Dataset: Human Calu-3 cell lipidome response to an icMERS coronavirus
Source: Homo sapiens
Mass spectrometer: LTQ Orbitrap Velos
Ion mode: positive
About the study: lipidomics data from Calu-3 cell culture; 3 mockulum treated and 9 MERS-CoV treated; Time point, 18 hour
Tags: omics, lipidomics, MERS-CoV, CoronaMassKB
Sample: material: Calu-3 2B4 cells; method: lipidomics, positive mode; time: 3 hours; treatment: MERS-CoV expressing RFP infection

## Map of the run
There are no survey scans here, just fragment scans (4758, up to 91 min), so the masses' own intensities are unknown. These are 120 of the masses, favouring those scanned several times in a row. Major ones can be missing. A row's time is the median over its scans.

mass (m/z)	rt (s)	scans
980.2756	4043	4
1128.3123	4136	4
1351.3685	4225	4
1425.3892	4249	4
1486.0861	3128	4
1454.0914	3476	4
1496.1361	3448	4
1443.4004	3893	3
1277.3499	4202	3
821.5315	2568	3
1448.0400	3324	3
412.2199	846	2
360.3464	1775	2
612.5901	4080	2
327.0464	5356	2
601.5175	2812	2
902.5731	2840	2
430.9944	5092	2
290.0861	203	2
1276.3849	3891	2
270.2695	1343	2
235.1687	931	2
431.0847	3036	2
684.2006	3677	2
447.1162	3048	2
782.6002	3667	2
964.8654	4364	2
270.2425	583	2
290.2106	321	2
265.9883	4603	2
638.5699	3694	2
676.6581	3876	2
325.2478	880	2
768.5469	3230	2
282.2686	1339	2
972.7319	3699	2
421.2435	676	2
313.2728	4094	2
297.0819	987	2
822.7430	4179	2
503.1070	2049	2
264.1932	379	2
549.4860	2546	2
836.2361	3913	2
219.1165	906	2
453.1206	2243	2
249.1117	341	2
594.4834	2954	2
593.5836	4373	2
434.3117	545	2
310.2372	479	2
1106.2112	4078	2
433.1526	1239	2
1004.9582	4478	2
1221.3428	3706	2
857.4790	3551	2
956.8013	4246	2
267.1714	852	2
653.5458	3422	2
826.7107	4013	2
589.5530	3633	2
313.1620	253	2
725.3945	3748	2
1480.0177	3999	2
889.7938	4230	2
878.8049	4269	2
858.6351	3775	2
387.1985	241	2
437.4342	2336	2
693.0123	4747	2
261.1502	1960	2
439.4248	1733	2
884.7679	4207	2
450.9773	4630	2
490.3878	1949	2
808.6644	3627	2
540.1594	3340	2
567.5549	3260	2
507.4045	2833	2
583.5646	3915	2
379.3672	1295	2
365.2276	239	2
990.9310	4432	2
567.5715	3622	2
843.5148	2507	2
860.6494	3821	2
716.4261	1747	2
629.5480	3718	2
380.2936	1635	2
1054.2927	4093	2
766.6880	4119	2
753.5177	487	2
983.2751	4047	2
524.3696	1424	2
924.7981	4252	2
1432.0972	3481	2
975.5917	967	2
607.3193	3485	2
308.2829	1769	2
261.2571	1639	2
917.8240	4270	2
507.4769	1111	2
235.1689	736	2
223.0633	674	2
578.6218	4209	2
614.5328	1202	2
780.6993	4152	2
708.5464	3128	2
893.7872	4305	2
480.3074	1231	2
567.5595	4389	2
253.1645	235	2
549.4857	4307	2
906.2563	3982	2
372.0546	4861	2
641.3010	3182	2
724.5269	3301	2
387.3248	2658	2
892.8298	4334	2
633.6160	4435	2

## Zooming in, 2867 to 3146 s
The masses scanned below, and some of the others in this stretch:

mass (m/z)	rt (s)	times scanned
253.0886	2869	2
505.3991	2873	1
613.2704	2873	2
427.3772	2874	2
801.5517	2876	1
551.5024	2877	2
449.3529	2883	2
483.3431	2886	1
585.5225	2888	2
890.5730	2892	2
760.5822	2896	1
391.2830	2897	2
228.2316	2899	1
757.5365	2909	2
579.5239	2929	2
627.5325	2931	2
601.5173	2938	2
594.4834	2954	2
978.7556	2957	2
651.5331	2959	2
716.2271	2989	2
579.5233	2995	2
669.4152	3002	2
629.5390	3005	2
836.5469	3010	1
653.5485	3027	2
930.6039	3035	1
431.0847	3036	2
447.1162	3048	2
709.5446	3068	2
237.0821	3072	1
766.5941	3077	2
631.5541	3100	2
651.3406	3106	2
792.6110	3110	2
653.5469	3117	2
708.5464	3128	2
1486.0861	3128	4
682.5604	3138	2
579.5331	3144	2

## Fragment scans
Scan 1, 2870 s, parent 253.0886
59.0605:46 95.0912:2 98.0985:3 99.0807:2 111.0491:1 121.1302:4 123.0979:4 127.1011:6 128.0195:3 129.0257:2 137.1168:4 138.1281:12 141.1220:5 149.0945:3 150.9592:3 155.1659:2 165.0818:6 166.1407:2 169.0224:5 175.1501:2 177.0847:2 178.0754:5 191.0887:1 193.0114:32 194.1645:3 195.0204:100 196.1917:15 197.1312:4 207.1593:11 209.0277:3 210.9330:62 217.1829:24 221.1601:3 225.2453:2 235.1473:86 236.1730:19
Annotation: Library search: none. Formula: undetermined.

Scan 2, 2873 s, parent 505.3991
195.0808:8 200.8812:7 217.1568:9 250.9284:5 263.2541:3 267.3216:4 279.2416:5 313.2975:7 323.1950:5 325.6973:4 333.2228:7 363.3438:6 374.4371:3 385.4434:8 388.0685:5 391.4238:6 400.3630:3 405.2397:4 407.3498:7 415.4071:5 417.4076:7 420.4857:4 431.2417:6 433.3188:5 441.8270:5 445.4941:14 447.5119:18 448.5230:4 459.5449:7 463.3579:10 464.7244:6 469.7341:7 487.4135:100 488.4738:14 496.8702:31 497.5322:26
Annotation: Ion formula probably C30H53N2O4+. This scan alone may not settle the call.

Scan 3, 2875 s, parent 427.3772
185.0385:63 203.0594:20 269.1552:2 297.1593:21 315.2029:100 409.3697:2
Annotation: Ion formula C26H51O4+; adduct and structure open. This scan alone may not settle the call. Some main peaks are unassigned, so the spectrum may be mixed.

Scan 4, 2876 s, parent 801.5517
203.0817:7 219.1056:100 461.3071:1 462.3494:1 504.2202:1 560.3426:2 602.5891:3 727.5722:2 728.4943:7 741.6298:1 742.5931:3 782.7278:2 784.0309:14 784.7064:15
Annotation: Ion formula probably C48H73N4O6+. Another ion of the same compound would help confirm this.

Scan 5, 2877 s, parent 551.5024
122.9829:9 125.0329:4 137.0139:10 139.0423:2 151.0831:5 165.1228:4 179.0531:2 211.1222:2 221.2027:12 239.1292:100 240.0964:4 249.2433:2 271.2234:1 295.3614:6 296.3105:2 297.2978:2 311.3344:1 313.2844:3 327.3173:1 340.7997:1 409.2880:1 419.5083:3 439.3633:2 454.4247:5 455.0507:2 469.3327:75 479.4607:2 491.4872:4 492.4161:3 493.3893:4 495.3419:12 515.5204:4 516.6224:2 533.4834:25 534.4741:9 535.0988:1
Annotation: Ion formula C35H67O4+; adduct and structure open. This scan alone may not settle the call.

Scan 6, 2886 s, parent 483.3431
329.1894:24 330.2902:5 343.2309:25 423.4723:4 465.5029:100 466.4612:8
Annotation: Ion formula C29H48NaO4+; adduct and structure open. This scan alone may not settle the call.

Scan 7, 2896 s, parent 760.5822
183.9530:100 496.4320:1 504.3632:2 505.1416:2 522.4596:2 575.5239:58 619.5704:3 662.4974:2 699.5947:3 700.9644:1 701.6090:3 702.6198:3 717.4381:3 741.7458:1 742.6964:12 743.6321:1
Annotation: Ion formula probably C42H83NO8P+. This scan alone may not settle the call. Some main peaks are unassigned, so the spectrum may be mixed.

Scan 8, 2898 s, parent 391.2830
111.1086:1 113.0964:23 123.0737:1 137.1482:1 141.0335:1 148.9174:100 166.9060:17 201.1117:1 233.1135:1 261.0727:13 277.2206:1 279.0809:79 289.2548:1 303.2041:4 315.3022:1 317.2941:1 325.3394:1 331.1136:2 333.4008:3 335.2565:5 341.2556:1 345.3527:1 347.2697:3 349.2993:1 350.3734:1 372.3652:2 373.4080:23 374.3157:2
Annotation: Ion formula probably C24H39O4+. Some main peaks are unassigned, so the spectrum may be mixed.

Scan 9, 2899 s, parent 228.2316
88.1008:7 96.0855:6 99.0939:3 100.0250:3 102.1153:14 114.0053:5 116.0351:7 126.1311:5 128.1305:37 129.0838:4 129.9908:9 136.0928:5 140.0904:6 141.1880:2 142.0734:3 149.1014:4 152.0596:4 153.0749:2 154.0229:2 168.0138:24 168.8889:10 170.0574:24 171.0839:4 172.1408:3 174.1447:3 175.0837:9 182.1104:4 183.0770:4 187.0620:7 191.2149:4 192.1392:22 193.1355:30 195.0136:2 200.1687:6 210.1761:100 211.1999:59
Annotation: Ion formula probably C14H30NO+. Some main peaks are unassigned, so the spectrum may be mixed.

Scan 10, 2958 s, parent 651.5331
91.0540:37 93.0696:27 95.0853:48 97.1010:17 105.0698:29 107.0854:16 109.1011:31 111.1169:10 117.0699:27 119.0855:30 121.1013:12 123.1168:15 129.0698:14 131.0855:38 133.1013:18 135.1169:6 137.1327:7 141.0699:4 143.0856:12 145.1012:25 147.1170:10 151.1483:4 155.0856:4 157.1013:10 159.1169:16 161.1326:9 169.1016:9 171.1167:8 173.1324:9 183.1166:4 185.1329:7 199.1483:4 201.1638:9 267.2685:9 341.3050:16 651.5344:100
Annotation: Ion formula C43H71O4+; adduct and structure open. Class: Glycerolipids.
Peaks:
- m/z 651.5344 precursor
- m/z 341.3050 C21H41O3+
- m/z 267.2685 C18H35O+
- m/z 201.1638 C15H21+
- m/z 199.1483 C15H19+
- m/z 185.1329 C14H17+
- m/z 183.1166 C14H15+
- m/z 173.1324 C13H17+
- m/z 171.1167 C13H15+
- m/z 169.1016 C13H13+
- m/z 161.1326 C12H17+
- m/z 159.1169 C12H15+
- m/z 157.1013 C12H13+
- m/z 155.0856 C12H11+
- m/z 151.1483 C11H19+
- m/z 147.1170 C11H15+
- m/z 145.1012 C11H13+
- m/z 143.0856 C11H11+
- m/z 141.0699 C11H9+
- m/z 137.1327 C10H17+
- m/z 135.1169 C10H15+
- m/z 133.1013 C10H13+
- m/z 131.0855 C10H11+
- m/z 129.0698 C10H9+
- m/z 123.1168 C9H15+
- m/z 121.1013 C9H13+
- m/z 119.0855 C9H11+
- m/z 117.0699 C9H9+
- m/z 111.1169 C8H15+
- m/z 109.1011 C8H13+
- m/z 107.0854 C8H11+
- m/z 105.0698 C8H9+
- m/z 97.1010 C7H13+
- m/z 95.0853 C7H11+
- m/z 93.0696 C7H9+
- m/z 91.0540 C7H7+

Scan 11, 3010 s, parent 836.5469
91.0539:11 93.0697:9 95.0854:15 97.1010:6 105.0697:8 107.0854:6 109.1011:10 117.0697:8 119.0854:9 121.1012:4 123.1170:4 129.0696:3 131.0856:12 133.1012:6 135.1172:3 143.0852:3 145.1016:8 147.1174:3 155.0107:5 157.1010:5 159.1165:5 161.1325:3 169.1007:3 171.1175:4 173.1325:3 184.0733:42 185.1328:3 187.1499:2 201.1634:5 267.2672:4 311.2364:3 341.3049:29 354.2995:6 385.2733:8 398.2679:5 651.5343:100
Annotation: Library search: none. Formula: undetermined. Small ions: 145.1016 C11H13+, 133.1012 C10H13+, 131.0856 C10H11+, 119.0854 C9H11+, 117.0697 C9H9+, 109.1011 C8H13+, 107.0854 C8H11+, 105.0697 C8H9+, 97.1010 C7H13+, 95.0854 C7H11+, 93.0697 C7H9+, 91.0539 C7H7+.

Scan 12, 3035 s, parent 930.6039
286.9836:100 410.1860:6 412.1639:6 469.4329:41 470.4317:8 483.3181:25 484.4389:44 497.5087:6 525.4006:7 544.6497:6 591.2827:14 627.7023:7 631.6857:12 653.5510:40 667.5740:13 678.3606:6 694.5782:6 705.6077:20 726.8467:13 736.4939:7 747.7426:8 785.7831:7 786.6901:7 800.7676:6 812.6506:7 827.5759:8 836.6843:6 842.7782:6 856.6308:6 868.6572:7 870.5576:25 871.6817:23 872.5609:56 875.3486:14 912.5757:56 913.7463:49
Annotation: phosphatidylinositol; PI 40:5; C49H85O13P; [M+NH4]+.
Peaks:
- m/z 912.5757 C49H85O13P+•
- m/z 736.4939 C41H71NO8P+
- m/z 678.3606 C32H57NO12P+
- m/z 591.2827 C27H46NO11P+•
- m/z 525.4006 C27H57O9+
- m/z 497.5087 C36H65+

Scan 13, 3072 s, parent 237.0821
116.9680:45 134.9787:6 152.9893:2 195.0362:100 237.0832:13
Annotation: Reads as inorganic or metal-containing ion.

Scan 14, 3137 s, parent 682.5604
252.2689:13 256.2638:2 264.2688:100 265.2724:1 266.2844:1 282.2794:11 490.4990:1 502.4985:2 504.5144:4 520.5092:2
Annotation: Likely the lipid HexCer 34:1;O2 (C40H77NO8, [M+H-H2O]+).
Peaks:
- m/z 282.2794 C18H36NO+
- m/z 264.2688 C18H34N+
- m/z 252.2689 C17H34N+

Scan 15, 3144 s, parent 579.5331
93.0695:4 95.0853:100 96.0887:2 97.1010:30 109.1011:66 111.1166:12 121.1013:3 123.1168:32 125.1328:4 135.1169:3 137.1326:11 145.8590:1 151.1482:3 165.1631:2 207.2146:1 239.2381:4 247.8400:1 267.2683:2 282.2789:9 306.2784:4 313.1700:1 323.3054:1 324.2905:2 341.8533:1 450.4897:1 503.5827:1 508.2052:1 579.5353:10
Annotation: Ion formula probably C37H71O4+.
Peaks:
- m/z 579.5353 precursor
- m/z 137.1326 C10H17+
- m/z 123.1168 C9H15+
- m/z 111.1166 C8H15+
- m/z 109.1011 C8H13+
- m/z 97.1010 C7H13+
- m/z 95.0853 C7H11+
- m/z 93.0695 C7H9+

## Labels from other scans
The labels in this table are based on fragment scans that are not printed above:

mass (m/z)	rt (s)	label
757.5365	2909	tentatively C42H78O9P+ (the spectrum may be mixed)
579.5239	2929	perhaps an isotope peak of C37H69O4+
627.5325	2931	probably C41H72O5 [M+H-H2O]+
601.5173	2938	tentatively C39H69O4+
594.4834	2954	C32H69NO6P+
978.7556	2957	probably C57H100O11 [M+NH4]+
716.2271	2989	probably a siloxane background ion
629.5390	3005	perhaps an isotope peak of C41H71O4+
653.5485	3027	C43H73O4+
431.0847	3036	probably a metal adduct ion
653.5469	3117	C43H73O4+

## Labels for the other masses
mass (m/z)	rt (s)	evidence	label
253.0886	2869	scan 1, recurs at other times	unassigned (perhaps background, or a peak's tail)
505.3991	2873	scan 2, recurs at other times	tentatively C30H53N2O4+ (perhaps background, or a peak's tail)
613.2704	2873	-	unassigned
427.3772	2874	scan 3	probably C26H51O4+ (the spectrum may be mixed)
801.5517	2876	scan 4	tentatively C48H73N4O6+
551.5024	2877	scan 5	probably C35H67O4+
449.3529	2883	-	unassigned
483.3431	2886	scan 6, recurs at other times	probably C29H48NaO4+ (perhaps background, or a peak's tail)
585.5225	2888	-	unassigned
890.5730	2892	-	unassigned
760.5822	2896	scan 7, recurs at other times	tentatively C42H83NO8P+ (the spectrum may be mixed) (perhaps background, or a peak's tail)
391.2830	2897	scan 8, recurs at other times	tentatively C24H39O4+ (the spectrum may be mixed) (perhaps background, or a peak's tail)
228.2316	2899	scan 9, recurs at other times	tentatively C14H30NO+ (the spectrum may be mixed) (perhaps background, or a peak's tail)
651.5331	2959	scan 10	C43H71O4+
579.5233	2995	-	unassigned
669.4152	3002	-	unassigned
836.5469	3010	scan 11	unassigned
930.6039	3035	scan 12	PI 40:5, C49H85O13P [M+NH4]+
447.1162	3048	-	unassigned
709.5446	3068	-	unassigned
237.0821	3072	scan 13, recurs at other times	probably an inorganic or metal-containing ion (perhaps background, or a peak's tail)
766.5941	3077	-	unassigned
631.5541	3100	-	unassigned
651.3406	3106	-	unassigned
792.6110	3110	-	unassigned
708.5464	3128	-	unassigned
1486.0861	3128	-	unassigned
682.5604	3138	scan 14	likely HexCer 34:1;O2, C40H77NO8 [M+H-H2O]+
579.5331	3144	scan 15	tentatively C37H71O4+